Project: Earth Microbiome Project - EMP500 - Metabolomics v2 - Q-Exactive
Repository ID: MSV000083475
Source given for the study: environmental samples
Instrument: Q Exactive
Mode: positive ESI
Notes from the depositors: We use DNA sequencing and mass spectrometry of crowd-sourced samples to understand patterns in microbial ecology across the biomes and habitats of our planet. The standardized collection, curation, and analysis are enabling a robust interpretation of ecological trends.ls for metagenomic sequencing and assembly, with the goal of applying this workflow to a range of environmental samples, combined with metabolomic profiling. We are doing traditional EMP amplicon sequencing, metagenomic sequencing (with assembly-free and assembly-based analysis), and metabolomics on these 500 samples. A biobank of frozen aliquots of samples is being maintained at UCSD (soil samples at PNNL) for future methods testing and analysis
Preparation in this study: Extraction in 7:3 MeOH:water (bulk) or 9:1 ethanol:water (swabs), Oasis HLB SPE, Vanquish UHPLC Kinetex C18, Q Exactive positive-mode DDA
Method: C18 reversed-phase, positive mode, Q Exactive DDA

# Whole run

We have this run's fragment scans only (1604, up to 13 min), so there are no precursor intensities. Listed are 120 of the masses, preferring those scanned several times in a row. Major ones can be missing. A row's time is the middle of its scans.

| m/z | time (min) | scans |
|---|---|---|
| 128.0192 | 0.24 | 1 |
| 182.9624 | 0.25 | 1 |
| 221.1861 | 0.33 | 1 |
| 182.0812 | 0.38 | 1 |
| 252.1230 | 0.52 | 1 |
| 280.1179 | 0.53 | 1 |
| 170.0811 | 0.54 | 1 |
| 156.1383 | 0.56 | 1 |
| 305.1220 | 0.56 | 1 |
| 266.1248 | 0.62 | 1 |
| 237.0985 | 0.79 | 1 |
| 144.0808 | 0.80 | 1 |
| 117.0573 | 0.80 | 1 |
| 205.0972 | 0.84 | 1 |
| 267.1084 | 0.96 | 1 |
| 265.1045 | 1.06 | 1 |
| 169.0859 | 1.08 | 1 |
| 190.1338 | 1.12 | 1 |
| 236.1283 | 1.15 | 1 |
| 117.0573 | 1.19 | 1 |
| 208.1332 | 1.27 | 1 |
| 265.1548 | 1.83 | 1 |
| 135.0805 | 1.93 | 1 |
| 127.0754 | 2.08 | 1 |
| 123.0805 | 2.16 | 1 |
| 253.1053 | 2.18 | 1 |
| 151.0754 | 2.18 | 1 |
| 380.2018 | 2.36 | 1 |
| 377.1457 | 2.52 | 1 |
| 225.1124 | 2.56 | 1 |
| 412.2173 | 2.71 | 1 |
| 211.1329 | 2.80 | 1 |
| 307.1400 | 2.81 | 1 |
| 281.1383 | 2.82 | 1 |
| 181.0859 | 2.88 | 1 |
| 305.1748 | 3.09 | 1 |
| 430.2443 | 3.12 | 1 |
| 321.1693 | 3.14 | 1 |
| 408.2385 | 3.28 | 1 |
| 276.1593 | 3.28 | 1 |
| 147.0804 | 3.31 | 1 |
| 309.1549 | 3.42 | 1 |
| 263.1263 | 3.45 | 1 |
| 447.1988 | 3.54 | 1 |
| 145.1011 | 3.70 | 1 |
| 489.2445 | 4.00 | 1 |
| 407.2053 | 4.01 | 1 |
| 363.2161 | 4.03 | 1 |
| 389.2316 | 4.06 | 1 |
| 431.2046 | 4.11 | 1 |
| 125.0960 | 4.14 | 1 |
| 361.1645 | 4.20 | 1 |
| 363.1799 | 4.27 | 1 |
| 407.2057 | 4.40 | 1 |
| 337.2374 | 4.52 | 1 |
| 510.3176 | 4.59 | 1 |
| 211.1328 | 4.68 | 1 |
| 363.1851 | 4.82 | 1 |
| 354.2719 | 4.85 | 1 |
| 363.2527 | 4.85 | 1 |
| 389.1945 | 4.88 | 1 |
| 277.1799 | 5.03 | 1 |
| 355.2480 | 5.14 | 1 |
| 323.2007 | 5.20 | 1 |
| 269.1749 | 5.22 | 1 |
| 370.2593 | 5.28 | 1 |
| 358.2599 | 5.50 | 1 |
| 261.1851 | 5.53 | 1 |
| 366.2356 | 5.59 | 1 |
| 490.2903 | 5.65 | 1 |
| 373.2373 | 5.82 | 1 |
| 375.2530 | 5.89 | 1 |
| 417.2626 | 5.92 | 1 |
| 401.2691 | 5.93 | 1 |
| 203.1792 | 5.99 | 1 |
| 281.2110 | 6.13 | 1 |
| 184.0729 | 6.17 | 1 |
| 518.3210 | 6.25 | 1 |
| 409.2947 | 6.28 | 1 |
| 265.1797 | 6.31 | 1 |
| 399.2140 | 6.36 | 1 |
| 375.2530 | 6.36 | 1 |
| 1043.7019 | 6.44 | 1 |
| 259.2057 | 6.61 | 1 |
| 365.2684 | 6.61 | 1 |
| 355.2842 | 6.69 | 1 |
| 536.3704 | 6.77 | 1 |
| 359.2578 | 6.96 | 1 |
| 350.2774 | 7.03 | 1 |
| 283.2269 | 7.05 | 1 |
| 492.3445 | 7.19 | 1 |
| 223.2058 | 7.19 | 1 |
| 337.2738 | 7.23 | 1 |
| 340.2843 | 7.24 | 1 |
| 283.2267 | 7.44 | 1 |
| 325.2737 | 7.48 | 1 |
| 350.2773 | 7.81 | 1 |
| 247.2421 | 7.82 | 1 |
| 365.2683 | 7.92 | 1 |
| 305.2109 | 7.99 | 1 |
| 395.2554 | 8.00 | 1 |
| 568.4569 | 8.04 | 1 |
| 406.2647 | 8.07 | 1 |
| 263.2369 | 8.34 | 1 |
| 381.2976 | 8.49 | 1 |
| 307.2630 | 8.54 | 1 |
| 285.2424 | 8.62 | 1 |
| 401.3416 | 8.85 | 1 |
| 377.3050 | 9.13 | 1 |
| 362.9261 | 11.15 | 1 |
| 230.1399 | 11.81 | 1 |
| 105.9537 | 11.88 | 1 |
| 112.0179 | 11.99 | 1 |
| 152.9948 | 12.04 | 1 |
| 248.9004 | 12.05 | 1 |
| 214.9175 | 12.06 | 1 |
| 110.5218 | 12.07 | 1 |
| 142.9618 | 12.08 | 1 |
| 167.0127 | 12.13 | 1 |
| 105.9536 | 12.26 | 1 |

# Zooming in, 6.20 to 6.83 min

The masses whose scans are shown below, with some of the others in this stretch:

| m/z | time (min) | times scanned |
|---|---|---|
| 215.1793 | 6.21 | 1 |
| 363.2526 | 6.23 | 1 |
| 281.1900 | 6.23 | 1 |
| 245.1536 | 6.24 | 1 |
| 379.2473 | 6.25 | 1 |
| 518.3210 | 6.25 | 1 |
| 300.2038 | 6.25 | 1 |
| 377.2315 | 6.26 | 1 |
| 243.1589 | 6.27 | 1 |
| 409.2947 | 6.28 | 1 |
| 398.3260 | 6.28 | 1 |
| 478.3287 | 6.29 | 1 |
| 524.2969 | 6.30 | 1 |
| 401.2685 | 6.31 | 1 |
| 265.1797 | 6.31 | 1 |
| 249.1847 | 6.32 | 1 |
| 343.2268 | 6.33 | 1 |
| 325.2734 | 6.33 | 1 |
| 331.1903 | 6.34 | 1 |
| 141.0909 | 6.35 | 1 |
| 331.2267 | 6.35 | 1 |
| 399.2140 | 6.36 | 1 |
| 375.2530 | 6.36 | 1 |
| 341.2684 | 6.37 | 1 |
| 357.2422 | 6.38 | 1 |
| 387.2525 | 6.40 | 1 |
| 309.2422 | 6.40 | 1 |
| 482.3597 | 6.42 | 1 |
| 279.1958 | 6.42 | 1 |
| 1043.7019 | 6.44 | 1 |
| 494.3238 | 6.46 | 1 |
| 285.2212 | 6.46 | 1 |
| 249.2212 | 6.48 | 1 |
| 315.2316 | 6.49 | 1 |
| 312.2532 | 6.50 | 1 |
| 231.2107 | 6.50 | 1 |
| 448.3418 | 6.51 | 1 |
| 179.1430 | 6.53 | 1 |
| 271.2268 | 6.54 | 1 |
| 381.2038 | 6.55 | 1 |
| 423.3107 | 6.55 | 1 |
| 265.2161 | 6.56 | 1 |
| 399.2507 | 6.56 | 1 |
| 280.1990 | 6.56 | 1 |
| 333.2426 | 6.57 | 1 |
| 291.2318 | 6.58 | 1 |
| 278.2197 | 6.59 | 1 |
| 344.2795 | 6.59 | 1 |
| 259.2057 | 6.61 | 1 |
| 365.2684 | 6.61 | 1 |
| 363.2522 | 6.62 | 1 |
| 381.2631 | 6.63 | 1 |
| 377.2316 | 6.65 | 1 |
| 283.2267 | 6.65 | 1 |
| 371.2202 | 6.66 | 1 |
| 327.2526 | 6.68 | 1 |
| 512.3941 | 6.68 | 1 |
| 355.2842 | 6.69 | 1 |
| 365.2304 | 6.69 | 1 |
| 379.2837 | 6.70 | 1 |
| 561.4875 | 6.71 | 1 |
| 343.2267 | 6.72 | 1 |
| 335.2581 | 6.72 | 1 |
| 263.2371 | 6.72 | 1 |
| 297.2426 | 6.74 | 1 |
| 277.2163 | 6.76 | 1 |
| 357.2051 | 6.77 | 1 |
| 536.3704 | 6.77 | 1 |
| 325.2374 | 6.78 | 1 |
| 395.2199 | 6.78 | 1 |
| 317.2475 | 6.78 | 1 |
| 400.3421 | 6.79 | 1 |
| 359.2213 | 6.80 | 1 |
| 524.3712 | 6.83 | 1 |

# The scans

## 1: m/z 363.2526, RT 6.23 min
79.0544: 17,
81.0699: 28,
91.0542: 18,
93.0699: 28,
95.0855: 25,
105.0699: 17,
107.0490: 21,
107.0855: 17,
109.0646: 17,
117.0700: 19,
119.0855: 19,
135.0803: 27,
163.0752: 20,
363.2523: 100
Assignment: Ion formula C22H35O4+; adduct and structure open.
Annotated peaks: m/z 79.0544 C6H7+ | m/z 81.0699 C6H9+ | m/z 91.0542 C7H7+ | m/z 93.0699 C7H9+ | m/z 95.0855 C7H11+ | m/z 105.0699 C8H9+ | m/z 107.0490 C7H7O+ | m/z 107.0855 C8H11+ | m/z 109.0646 C7H9O+ | m/z 117.0700 C9H9+ | m/z 119.0855 C9H11+ | m/z 163.0752 C10H11O2+ | m/z 363.2523 C22H35O4+ precursor

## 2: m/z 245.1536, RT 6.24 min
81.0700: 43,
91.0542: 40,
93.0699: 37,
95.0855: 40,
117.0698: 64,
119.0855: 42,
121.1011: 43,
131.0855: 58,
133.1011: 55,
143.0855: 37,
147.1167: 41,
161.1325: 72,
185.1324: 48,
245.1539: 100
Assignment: Ion formula C16H21O2+; adduct and structure open.
Annotated peaks: m/z 81.0700 C6H9+ | m/z 91.0542 C7H7+ | m/z 93.0699 C7H9+ | m/z 95.0855 C7H11+ | m/z 117.0698 C9H9+ | m/z 119.0855 C9H11+ | m/z 143.0855 C11H11+ | m/z 147.1167 C11H15+ loss of C5H6O2 | m/z 161.1325 C12H17+ loss of C4H4O2 | m/z 185.1324 C14H17+ loss of C2H4O2 | m/z 245.1539 C16H21O2+ precursor

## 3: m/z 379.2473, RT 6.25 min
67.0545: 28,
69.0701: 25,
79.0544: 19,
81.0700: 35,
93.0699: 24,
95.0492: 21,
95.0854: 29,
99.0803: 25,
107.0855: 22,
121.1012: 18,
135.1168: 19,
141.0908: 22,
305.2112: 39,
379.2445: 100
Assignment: Level 4: C22H34O5 | [M+H]+.
Annotated peaks: m/z 67.0545 C5H7+ | m/z 69.0701 C5H9+ | m/z 79.0544 C6H7+ | m/z 81.0700 C6H9+ | m/z 93.0699 C7H9+ | m/z 95.0492 C6H7O+ | m/z 95.0854 C7H11+ | m/z 99.0803 C6H11O+ | m/z 107.0855 C8H11+ | m/z 135.1168 C10H15+ | m/z 141.0908 C8H13O2+ | m/z 305.2112 C19H29O3+ loss of C3H6O2 | m/z 379.2445 C22H35O5+ precursor

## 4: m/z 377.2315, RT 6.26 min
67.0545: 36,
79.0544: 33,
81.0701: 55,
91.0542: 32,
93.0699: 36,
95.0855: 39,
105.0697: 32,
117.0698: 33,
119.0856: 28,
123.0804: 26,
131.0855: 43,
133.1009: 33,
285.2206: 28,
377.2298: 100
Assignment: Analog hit: 7-hydroxy-1,4a-dimethyl-9-oxo-7-propan-2-yl-2,3,4,4b,5,6,10,10a-octahydrophenanthrene-1-carboxylic acid | CC(C)C1(O)C=C2C(=O)CC3C(C)(C(=O)O)CCCC3(C)C2CC1 | [M+H]+ | delta +42.0106 | +C2H2O. So [M+H]+ of C22H32O5. Treat the relationship as a lead only.
Annotated peaks: m/z 67.0545 C5H7+ | m/z 79.0544 C6H7+ | m/z 81.0701 C6H9+ | m/z 91.0542 C7H7+ | m/z 93.0699 C7H9+ | m/z 95.0855 C7H11+ | m/z 105.0697 C8H9+ | m/z 117.0698 C9H9+ | m/z 119.0856 C9H11+ | m/z 123.0804 C8H11O+ | m/z 377.2298 C22H33O5+ precursor

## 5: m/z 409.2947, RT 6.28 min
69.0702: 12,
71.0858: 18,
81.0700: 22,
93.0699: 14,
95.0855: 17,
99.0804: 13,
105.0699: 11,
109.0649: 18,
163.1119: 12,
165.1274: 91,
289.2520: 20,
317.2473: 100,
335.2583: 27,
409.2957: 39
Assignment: Likely formula C24H40O5 ([M+H]+, ion C24H41O5+).
Annotated peaks: m/z 69.0702 C5H9+ | m/z 71.0858 C5H11+ | m/z 81.0700 C6H9+ | m/z 93.0699 C7H9+ | m/z 95.0855 C7H11+ | m/z 99.0804 C6H11O+ | m/z 105.0699 C8H9+ | m/z 109.0649 C7H9O+ | m/z 163.1119 C11H15O+ | m/z 165.1274 C11H17O+ | m/z 289.2520 C20H33O+ | m/z 317.2473 C21H33O2+ loss of C3H8O3 | m/z 335.2583 C21H35O3+ loss of C3H6O2 | m/z 409.2957 C24H41O5+ precursor

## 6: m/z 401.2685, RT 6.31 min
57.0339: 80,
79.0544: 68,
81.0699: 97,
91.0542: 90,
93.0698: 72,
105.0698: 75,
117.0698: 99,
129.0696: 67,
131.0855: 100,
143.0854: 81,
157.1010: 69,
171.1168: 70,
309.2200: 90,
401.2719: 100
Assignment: Formula only (level 4): ion C25H37O4+; adduct uncertain.
Annotated peaks: m/z 57.0339 C3H5O+ | m/z 79.0544 C6H7+ | m/z 81.0699 C6H9+ | m/z 91.0542 C7H7+ | m/z 93.0698 C7H9+ | m/z 105.0698 C8H9+ | m/z 117.0698 C9H9+ | m/z 129.0696 C10H9+ | m/z 143.0854 C11H11+ | m/z 157.1010 C12H13+ | m/z 171.1168 C13H15+ | m/z 401.2719 C25H37O4+ precursor

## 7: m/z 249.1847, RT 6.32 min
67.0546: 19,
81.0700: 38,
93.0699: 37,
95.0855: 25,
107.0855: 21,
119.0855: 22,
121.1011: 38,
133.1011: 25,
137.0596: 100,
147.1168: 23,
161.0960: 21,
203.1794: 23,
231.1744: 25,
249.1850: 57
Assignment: Ion formula C16H25O2+; adduct and structure open.
Annotated peaks: m/z 67.0546 C5H7+ | m/z 81.0700 C6H9+ | m/z 93.0699 C7H9+ | m/z 95.0855 C7H11+ | m/z 107.0855 C8H11+ | m/z 119.0855 C9H11+ | m/z 137.0596 C8H9O2+ | m/z 147.1168 C11H15+ | m/z 161.0960 C11H13O+ loss of C5H12O | m/z 203.1794 C15H23+ loss of CH2O2 | m/z 231.1744 C16H23O+ loss of H2O | m/z 249.1850 C16H25O2+ precursor

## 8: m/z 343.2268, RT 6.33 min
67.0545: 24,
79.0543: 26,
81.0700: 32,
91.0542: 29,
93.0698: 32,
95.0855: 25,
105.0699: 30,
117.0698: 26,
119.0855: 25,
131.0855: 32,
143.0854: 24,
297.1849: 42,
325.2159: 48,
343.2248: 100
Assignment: Ion formula C22H31O3+; adduct and structure open.
Annotated peaks: m/z 67.0545 C5H7+ | m/z 79.0543 C6H7+ | m/z 81.0700 C6H9+ | m/z 91.0542 C7H7+ | m/z 93.0698 C7H9+ | m/z 95.0855 C7H11+ | m/z 105.0699 C8H9+ | m/z 117.0698 C9H9+ | m/z 119.0855 C9H11+ | m/z 143.0854 C11H11+ | m/z 297.1849 C20H25O2+ loss of C2H6O | m/z 325.2159 C22H29O2+ loss of H2O | m/z 343.2248 C22H31O3+ precursor

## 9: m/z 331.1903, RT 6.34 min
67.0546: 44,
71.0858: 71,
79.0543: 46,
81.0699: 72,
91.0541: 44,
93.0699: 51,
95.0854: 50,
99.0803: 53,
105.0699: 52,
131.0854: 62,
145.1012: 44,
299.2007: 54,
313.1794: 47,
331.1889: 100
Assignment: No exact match. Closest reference: 7-hydroxy-1,4a-dimethyl-9-oxo-7-propan-2-yl-2,3,4,4b,5,6,10,10a-octahydrophenanthrene-1-carboxylic acid, CC(C)C1(O)C=C2C(=O)CC3C(C)(C(=O)O)CCCC3(C)C2CC1 ([M+H]+ 335.2217), shifted by -4.0313 (-H4). That gives C20H26O4 ([M+H]+). The link is tentative.
Annotated peaks: m/z 67.0546 C5H7+ | m/z 79.0543 C6H7+ | m/z 81.0699 C6H9+ | m/z 91.0541 C7H7+ | m/z 93.0699 C7H9+ | m/z 95.0854 C7H11+ | m/z 105.0699 C8H9+ | m/z 331.1889 C20H27O4+ precursor

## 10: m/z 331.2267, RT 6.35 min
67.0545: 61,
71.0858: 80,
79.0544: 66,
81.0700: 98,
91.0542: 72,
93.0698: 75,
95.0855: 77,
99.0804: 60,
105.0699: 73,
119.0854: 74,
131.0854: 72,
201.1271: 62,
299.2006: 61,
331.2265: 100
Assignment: Level 3: related to the [M+H]+ ion of 11-Ketotestosterone, CC12CCC(=O)C=C1CCC1C2C(=O)CC2(C)C(O)CCC12, with +C2H4 (+28.0313 Da). Ion C21H31O3+, neutral C21H30O3. The formula is firmer than the structure.
Annotated peaks: m/z 67.0545 C5H7+ | m/z 79.0544 C6H7+ | m/z 81.0700 C6H9+ | m/z 91.0542 C7H7+ | m/z 93.0698 C7H9+ | m/z 95.0855 C7H11+ | m/z 99.0804 C6H11O+ | m/z 105.0699 C8H9+ | m/z 119.0854 C9H11+ | m/z 201.1271 C14H17O+ | m/z 331.2265 C21H31O3+ precursor

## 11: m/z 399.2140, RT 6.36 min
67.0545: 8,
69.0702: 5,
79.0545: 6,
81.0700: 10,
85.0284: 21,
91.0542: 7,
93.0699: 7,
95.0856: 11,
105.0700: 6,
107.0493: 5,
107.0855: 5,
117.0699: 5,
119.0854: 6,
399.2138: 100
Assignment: Likely formula C22H32O5 ([M+Na]+, ion C22H32NaO5+).
Annotated peaks: m/z 67.0545 C5H7+ | m/z 69.0702 C5H9+ | m/z 79.0545 C6H7+ | m/z 81.0700 C6H9+ | m/z 85.0284 C4H5O2+ | m/z 91.0542 C7H7+ | m/z 93.0699 C7H9+ | m/z 95.0856 C7H11+ | m/z 105.0700 C8H9+ | m/z 107.0493 C7H7O+ | m/z 107.0855 C8H11+ | m/z 117.0699 C9H9+ | m/z 119.0854 C9H11+ | m/z 399.2138 C22H32NaO5+ precursor

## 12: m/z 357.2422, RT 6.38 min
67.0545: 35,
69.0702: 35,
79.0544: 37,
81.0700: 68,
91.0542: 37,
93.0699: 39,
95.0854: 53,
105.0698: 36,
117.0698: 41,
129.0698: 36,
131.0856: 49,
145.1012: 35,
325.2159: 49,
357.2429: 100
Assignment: Ion formula C23H33O3+; adduct and structure open.
Annotated peaks: m/z 67.0545 C5H7+ | m/z 69.0702 C5H9+ | m/z 79.0544 C6H7+ | m/z 81.0700 C6H9+ | m/z 91.0542 C7H7+ | m/z 93.0699 C7H9+ | m/z 95.0854 C7H11+ | m/z 105.0698 C8H9+ | m/z 117.0698 C9H9+ | m/z 129.0698 C10H9+ | m/z 325.2159 C22H29O2+ loss of CH4O | m/z 357.2429 C23H33O3+ precursor

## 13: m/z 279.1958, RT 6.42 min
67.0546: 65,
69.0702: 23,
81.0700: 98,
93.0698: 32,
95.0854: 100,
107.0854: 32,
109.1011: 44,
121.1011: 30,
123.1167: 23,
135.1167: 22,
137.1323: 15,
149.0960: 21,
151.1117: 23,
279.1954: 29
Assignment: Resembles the [M+H-H2O]+ spectrum of FA 17:2;O (m/z 265.2162); the precursor differs by +O -H2. Ion formula C17H27O3+. Probably CH2 oxidized to a carbonyl; the site is not known. The scaffold is a hypothesis.
Annotated peaks: m/z 67.0546 C5H7+ | m/z 69.0702 C5H9+ | m/z 81.0700 C6H9+ | m/z 93.0698 C7H9+ | m/z 95.0854 C7H11+ | m/z 107.0854 C8H11+ | m/z 109.1011 C8H13+ | m/z 123.1167 C9H15+ | m/z 135.1167 C10H15+ | m/z 137.1323 C10H17+ | m/z 149.0960 C10H13O+ | m/z 151.1117 C10H15O+ | m/z 279.1954 C17H27O3+ precursor

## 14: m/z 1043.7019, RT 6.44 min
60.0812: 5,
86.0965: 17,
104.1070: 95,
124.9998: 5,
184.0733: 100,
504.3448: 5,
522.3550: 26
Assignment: Ion formula C52H105N2O14P2+; adduct and structure open. Likely class: Glycerophospholipids.
Annotated peaks: m/z 60.0812 C3H10N+ | m/z 86.0965 C5H12N+ | m/z 104.1070 C5H14NO+ | m/z 124.9998 C2H6O4P+ | m/z 184.0733 C5H15NO4P+ | m/z 504.3448 C26H51NO6P+

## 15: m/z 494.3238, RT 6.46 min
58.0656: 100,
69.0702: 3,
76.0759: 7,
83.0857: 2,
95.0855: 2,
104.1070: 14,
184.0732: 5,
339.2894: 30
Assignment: Likely formula C24H48NO7P ([M+H]+, ion C24H49NO7P+). Likely class: Glycerophospholipids.
Structure candidates for C24H48NO7P [M+H]+, most likely first: CCCCCCCCC=CCCCCCCCC(=O)OCC(O)COP(=O)(O)OCCNC (in silico) (0.16) | CCCCCCCCC=CCCCCCCCC(=O)OC(CO)COP(=O)(O)OCCNC (in silico) (0.07) | other (0.77)
Annotated peaks: m/z 58.0656 C3H8N+ | m/z 76.0759 C3H10NO+ | m/z 104.1070 C5H14NO+ | m/z 184.0732 C5H15NO4P+ | m/z 339.2894 C21H39O3+

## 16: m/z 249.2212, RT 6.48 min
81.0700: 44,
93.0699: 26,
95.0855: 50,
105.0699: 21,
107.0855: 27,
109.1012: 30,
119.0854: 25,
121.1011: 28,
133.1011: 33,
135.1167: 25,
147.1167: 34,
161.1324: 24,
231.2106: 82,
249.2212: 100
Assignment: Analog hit: FA 18:2 | [M+H-H2O]+ | delta -14.0157 | -CH2. Ion formula C17H29O+.
Annotated peaks: m/z 81.0700 C6H9+ | m/z 93.0699 C7H9+ | m/z 95.0855 C7H11+ | m/z 105.0699 C8H9+ | m/z 107.0855 C8H11+ | m/z 109.1012 C8H13+ | m/z 119.0854 C9H11+ | m/z 135.1167 C10H15+ | m/z 147.1167 C11H15+ | m/z 161.1324 C12H17+ loss of C5H12O | m/z 231.2106 C17H27+ loss of H2O | m/z 249.2212 C17H29O+ precursor

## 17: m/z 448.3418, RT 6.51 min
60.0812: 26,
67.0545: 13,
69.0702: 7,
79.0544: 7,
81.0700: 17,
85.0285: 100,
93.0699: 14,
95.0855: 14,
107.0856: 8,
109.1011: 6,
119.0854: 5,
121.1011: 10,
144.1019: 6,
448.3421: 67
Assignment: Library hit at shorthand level: CAR 20:4 | C27H45NO4 | [M+H]+. The chain is known only by its carbons and double bonds.
Annotated peaks: m/z 60.0812 C3H10N+ | m/z 67.0545 C5H7+ | m/z 69.0702 C5H9+ | m/z 79.0544 C6H7+ | m/z 81.0700 C6H9+ | m/z 85.0285 C4H5O2+ | m/z 93.0699 C7H9+ | m/z 95.0855 C7H11+ | m/z 107.0856 C8H11+ | m/z 109.1011 C8H13+ | m/z 119.0854 C9H11+ | m/z 144.1019 C7H14NO2+ | m/z 448.3421 C27H46NO4+ precursor

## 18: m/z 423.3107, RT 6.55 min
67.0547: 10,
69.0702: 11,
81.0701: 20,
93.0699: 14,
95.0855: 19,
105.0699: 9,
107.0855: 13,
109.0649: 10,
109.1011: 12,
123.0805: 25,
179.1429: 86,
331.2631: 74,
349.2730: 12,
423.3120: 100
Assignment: Likely formula C25H42O5 ([M+H]+, ion C25H43O5+).
Structure candidates for C25H42O5 [M+H]+, most likely first: CCCCCc1oc(C=CCCCCCCCCC(=O)OCC(O)CO)c(C)c1C (in silico) (0.16) | other (0.84)
Annotated peaks: m/z 67.0547 C5H7+ | m/z 69.0702 C5H9+ | m/z 81.0701 C6H9+ | m/z 93.0699 C7H9+ | m/z 95.0855 C7H11+ | m/z 105.0699 C8H9+ | m/z 107.0855 C8H11+ | m/z 109.0649 C7H9O+ | m/z 109.1011 C8H13+ | m/z 123.0805 C8H11O+ | m/z 179.1429 C12H19O+ | m/z 331.2631 C22H35O2+ loss of C3H8O3 | m/z 349.2730 C22H37O3+ loss of C3H6O2 | m/z 423.3120 C25H43O5+ precursor

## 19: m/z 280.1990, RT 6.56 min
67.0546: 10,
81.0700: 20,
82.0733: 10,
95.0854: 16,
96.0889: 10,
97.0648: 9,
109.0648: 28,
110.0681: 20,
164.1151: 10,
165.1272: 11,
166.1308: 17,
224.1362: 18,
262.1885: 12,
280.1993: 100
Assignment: Neutral losses: H2O to 262.1885, C4H8 to 224.1362. Fragments with one fitting formula: 97.0648 C6H9O+, 95.0854 C7H11+, 81.0700 C6H9+, 67.0546 C5H7+. No formula scored well. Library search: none.

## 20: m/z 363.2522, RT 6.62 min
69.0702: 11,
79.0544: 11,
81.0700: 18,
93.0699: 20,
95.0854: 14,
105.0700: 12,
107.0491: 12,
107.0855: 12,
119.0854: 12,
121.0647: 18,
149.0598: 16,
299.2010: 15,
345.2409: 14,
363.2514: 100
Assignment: Ion formula C22H35O4+; adduct and structure open.
Annotated peaks: m/z 69.0702 C5H9+ | m/z 79.0544 C6H7+ | m/z 81.0700 C6H9+ | m/z 93.0699 C7H9+ | m/z 95.0854 C7H11+ | m/z 105.0700 C8H9+ | m/z 107.0491 C7H7O+ | m/z 107.0855 C8H11+ | m/z 119.0854 C9H11+ | m/z 121.0647 C8H9O+ | m/z 149.0598 C9H9O2+ | m/z 299.2010 C20H27O2+ | m/z 363.2514 C22H35O4+ precursor

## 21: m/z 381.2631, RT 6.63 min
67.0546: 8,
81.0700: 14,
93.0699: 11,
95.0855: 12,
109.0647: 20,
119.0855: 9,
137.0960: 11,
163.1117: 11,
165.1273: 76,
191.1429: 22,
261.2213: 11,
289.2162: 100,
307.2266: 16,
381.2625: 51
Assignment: Likely formula C22H36O5 ([M+H]+, ion C22H37O5+).
Annotated peaks: m/z 67.0546 C5H7+ | m/z 81.0700 C6H9+ | m/z 93.0699 C7H9+ | m/z 95.0855 C7H11+ | m/z 109.0647 C7H9O+ | m/z 119.0855 C9H11+ | m/z 137.0960 C9H13O+ | m/z 163.1117 C11H15O+ | m/z 165.1273 C11H17O+ | m/z 191.1429 C13H19O+ | m/z 261.2213 C18H29O+ | m/z 289.2162 C19H29O2+ loss of C3H8O3 | m/z 307.2266 C19H31O3+ loss of C3H6O2 | m/z 381.2625 C22H37O5+ precursor

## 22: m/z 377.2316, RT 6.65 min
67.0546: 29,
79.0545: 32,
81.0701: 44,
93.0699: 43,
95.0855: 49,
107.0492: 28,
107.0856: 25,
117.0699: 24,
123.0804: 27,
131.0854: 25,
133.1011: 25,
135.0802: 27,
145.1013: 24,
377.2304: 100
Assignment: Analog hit: 7-hydroxy-1,4a-dimethyl-9-oxo-7-propan-2-yl-2,3,4,4b,5,6,10,10a-octahydrophenanthrene-1-carboxylic acid | CC(C)C1(O)C=C2C(=O)CC3C(C)(C(=O)O)CCCC3(C)C2CC1 | [M+H]+ | delta +42.0106 | +C2H2O. Likely C22H32O5, observed as [M+H]+. The formula is firmer than the structure.
Annotated peaks: m/z 67.0546 C5H7+ | m/z 79.0545 C6H7+ | m/z 81.0701 C6H9+ | m/z 93.0699 C7H9+ | m/z 95.0855 C7H11+ | m/z 107.0492 C7H7O+ | m/z 107.0856 C8H11+ | m/z 117.0699 C9H9+ | m/z 123.0804 C8H11O+ | m/z 377.2304 C22H33O5+ precursor

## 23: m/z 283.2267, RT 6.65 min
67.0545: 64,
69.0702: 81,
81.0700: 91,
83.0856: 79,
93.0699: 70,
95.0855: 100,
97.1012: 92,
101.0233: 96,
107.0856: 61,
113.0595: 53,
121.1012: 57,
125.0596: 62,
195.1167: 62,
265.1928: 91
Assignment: Ion formula C17H31O3+; adduct and structure open.
Annotated peaks: m/z 67.0545 C5H7+ | m/z 69.0702 C5H9+ | m/z 81.0700 C6H9+ | m/z 83.0856 C6H11+ | m/z 93.0699 C7H9+ | m/z 95.0855 C7H11+ | m/z 97.1012 C7H13+ | m/z 101.0233 C4H5O3+ | m/z 107.0856 C8H11+ | m/z 113.0595 C6H9O2+ | m/z 125.0596 C7H9O2+

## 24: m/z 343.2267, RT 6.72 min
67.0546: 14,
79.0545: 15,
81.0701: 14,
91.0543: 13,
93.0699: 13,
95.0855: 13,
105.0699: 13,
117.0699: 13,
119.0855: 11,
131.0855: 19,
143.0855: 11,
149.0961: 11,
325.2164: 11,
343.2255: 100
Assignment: Ion formula C22H31O3+; adduct and structure open.
Annotated peaks: m/z 67.0546 C5H7+ | m/z 79.0545 C6H7+ | m/z 81.0701 C6H9+ | m/z 91.0543 C7H7+ | m/z 93.0699 C7H9+ | m/z 95.0855 C7H11+ | m/z 105.0699 C8H9+ | m/z 117.0699 C9H9+ | m/z 119.0855 C9H11+ | m/z 143.0855 C11H11+ | m/z 149.0961 C10H13O+ | m/z 325.2164 C22H29O2+ loss of H2O | m/z 343.2255 C22H31O3+ precursor

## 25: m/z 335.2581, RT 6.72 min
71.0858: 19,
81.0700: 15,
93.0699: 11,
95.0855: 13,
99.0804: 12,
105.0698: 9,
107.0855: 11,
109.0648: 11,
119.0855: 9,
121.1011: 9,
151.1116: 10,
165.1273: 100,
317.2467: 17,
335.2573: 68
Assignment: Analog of FA 18:4; mass difference +58.0419, +C3H6O. That gives C21H34O3 ([M+H]+). The scaffold is a hypothesis.
Annotated peaks: m/z 71.0858 C5H11+ | m/z 81.0700 C6H9+ | m/z 93.0699 C7H9+ | m/z 95.0855 C7H11+ | m/z 105.0698 C8H9+ | m/z 107.0855 C8H11+ | m/z 109.0648 C7H9O+ | m/z 119.0855 C9H11+ | m/z 151.1116 C10H15O+ | m/z 165.1273 C11H17O+ | m/z 317.2467 C21H33O2+ loss of H2O | m/z 335.2573 C21H35O3+ precursor

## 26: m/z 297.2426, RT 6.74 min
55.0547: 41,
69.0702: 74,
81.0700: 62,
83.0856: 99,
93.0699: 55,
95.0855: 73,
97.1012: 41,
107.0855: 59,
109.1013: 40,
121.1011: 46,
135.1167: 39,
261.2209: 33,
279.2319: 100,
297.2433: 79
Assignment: Ion formula C18H33O3+; adduct and structure open.
Annotated peaks: m/z 55.0547 C4H7+ | m/z 69.0702 C5H9+ | m/z 81.0700 C6H9+ | m/z 83.0856 C6H11+ | m/z 93.0699 C7H9+ | m/z 95.0855 C7H11+ | m/z 97.1012 C7H13+ | m/z 107.0855 C8H11+ | m/z 109.1013 C8H13+ | m/z 135.1167 C10H15+ | m/z 261.2209 C18H29O+ loss of 2 H2O | m/z 279.2319 C18H31O2+ loss of H2O | m/z 297.2433 C18H33O3+ precursor

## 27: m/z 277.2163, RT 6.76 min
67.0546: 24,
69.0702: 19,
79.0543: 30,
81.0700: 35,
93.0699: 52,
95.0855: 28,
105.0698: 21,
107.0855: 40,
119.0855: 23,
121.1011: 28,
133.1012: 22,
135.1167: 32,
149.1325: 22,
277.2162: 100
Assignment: Ion formula C18H29O2+; adduct and structure open. May be an in-source fragment.
Annotated peaks: m/z 67.0546 C5H7+ | m/z 69.0702 C5H9+ | m/z 79.0543 C6H7+ | m/z 81.0700 C6H9+ | m/z 93.0699 C7H9+ | m/z 95.0855 C7H11+ | m/z 105.0698 C8H9+ | m/z 107.0855 C8H11+ | m/z 119.0855 C9H11+ | m/z 135.1167 C10H15+ | m/z 149.1325 C11H17+ | m/z 277.2162 C18H29O2+ precursor

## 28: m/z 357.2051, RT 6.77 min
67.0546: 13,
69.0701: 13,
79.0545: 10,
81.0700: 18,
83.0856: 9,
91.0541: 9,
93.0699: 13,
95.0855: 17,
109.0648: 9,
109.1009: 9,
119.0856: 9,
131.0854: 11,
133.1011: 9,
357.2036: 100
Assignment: Tentative: 7-hydroxy-1,4a-dimethyl-9-oxo-7-propan-2-yl-2,3,4,4b,5,6,10,10a-octahydrophenanthrene-1-carboxylic acid (C20H30O4, [M+Na]+), CC12CCCC(C)(C(=O)O)C1CC(=O)C1=CC(O)(C(C)C)CCC12, or a close isomer.
Annotated peaks: m/z 67.0546 C5H7+ | m/z 69.0701 C5H9+ | m/z 79.0545 C6H7+ | m/z 81.0700 C6H9+ | m/z 91.0541 C7H7+ | m/z 93.0699 C7H9+ | m/z 95.0855 C7H11+ | m/z 109.0648 C7H9O+ | m/z 109.1009 C8H13+ | m/z 119.0856 C9H11+ | m/z 357.2036 C20H30NaO4+ precursor

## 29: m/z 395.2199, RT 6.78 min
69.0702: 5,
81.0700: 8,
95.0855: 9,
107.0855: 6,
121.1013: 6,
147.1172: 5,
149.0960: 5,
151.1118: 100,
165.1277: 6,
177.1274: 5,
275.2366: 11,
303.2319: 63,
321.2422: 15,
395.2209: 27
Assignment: Ion formula probably C23H32NaO4+. This scan alone may not settle the call.
Annotated peaks: m/z 69.0702 C5H9+ | m/z 81.0700 C6H9+ | m/z 95.0855 C7H11+ | m/z 107.0855 C8H11+ | m/z 147.1172 C11H15+ | m/z 149.0960 C10H13O+ | m/z 151.1118 C10H15O+ | m/z 165.1277 C11H17O+ | m/z 177.1274 C12H17O+ | m/z 275.2366 C19H31O+ | m/z 303.2319 C20H31O2+ loss of C3HNaO2 | m/z 395.2209 C23H32NaO4+ precursor

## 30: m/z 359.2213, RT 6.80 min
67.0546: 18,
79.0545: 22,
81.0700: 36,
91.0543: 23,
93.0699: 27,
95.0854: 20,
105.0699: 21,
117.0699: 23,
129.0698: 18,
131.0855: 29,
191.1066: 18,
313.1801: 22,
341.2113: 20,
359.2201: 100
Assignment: Likely formula C22H30O4 ([M+H]+, ion C22H31O4+).
Structure candidates for C22H30O4 [M+H]+, most likely first: Canrenoic acid, CC12CCC(=O)C=C1C=CC1C2CCC2(C)C1CCC2(O)CCC(=O)O (0.19) | other (0.81)
Annotated peaks: m/z 67.0546 C5H7+ | m/z 79.0545 C6H7+ | m/z 81.0700 C6H9+ | m/z 91.0543 C7H7+ | m/z 93.0699 C7H9+ | m/z 95.0854 C7H11+ | m/z 105.0699 C8H9+ | m/z 117.0699 C9H9+ | m/z 129.0698 C10H9+ | m/z 191.1066 C12H15O2+ | m/z 313.1801 C20H25O3+ loss of C2H6O | m/z 341.2113 C22H29O3+ loss of H2O | m/z 359.2201 C22H31O4+ precursor

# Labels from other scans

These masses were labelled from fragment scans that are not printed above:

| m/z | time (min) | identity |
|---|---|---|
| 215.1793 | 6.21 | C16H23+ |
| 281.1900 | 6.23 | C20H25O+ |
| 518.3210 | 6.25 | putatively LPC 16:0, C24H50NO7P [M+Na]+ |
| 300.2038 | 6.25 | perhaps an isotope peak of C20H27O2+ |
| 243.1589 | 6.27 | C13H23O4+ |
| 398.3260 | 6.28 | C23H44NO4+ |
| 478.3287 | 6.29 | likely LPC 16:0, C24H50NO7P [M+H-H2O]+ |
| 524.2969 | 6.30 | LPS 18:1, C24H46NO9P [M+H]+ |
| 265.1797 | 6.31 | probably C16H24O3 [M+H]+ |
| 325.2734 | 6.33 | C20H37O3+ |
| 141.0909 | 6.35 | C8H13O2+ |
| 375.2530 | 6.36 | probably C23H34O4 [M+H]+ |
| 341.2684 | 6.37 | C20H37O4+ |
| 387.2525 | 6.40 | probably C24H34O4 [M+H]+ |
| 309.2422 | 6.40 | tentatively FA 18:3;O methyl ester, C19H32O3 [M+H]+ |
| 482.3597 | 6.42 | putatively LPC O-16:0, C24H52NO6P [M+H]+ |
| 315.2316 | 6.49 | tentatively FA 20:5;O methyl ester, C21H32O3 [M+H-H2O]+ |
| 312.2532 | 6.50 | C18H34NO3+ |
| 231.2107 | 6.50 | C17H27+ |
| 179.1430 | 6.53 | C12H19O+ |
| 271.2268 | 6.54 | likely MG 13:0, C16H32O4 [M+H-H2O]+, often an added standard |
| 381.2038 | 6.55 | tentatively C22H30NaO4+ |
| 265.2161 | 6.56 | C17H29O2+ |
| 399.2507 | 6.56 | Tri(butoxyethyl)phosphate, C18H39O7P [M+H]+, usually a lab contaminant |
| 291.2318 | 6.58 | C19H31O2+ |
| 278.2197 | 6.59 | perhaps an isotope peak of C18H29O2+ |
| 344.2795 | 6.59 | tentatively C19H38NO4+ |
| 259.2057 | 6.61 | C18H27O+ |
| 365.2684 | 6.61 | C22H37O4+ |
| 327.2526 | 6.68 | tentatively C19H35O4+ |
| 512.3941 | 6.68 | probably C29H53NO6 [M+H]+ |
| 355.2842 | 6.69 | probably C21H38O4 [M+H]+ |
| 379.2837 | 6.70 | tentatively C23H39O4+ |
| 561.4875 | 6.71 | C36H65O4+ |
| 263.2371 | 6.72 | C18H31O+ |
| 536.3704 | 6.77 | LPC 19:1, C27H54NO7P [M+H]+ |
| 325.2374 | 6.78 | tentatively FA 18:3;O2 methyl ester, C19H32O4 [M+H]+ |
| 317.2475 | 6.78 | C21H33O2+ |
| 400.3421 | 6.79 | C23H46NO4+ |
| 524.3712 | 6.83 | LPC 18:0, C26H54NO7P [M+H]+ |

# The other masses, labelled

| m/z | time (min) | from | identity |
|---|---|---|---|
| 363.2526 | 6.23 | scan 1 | C22H35O4+ |
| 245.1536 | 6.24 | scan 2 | C16H21O2+ |
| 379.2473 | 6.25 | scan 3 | probably C22H34O5 [M+H]+ |
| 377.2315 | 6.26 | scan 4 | probably C22H32O5 [M+H]+ |
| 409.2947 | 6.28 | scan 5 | probably C24H40O5 [M+H]+ |
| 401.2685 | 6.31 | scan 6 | C25H37O4+ |
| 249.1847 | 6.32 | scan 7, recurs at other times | C16H25O2+ (perhaps background, or a peak's tail) |
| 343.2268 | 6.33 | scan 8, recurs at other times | C22H31O3+ (perhaps background, or a peak's tail) |
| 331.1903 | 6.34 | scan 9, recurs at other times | probably C20H26O4 [M+H]+ (perhaps background, or a peak's tail) |
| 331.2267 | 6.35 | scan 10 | probably C21H30O3 [M+H]+ |
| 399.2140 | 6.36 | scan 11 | probably C22H32O5 [M+Na]+ |
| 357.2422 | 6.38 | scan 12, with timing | probably [M+H-H2O]+ of the molecule that gives 375.2530 (C23H34O4) |
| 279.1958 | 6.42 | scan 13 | C17H27O3+ |
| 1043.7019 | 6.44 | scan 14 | C52H105N2O14P2+ |
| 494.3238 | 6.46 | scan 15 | probably C24H48NO7P [M+H]+ |
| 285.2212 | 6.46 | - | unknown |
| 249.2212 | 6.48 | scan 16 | C17H29O+ |
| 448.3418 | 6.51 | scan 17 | putatively CAR 20:4, C27H45NO4 [M+H]+ |
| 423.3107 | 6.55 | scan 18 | probably C25H42O5 [M+H]+ |
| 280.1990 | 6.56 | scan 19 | unknown |
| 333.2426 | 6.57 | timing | probably [M+H]+ of the molecule that gives 315.2316 (tentatively FA 20:5;O methyl ester) |
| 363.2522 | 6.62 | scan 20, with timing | probably [M+H-H2O]+ of the molecule that gives 381.2631 (C22H36O5) |
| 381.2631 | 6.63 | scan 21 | probably C22H36O5 [M+H]+ |
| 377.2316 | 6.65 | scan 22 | probably C22H32O5 [M+H]+ |
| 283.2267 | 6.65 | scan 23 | C17H31O3+ |
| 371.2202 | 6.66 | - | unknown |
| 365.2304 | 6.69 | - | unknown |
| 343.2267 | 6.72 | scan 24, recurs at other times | C22H31O3+ (perhaps background, or a peak's tail) |
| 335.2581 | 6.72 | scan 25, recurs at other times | probably C21H34O3 [M+H]+ (perhaps background, or a peak's tail) |
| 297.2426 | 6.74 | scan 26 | C18H33O3+ |
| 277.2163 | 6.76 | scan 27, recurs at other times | C18H29O2+ (perhaps background, or a peak's tail) |
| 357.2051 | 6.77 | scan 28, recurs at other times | tentatively 7-hydroxy-1,4a-dimethyl-9-oxo-7-propan-2-yl-2,3,4,4b,5,6,10,10a-octahydrophenanthrene-1-carboxylic acid or an isomer, C20H30O4 [M+Na]+ (perhaps background, or a peak's tail) |
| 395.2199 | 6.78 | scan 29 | tentatively C23H32NaO4+ |
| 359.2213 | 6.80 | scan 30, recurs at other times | probably C22H30O4 [M+H]+ (perhaps background, or a peak's tail) |

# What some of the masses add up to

- At 6.36 min, 2 masses probably come from one molecule, C23H34O4: 375.2530 [M+H]+ and 357.2422 [M+H-H2O]+.
- At 6.49 min, 2 masses probably come from one molecule, tentatively FA 20:5;O methyl ester (C21H32O3): 315.2316 [M+H-H2O]+ and 333.2426 [M+H]+.
- At 6.63 min, 2 masses probably come from one molecule, C22H36O5: 381.2631 [M+H]+ and 363.2522 [M+H-H2O]+.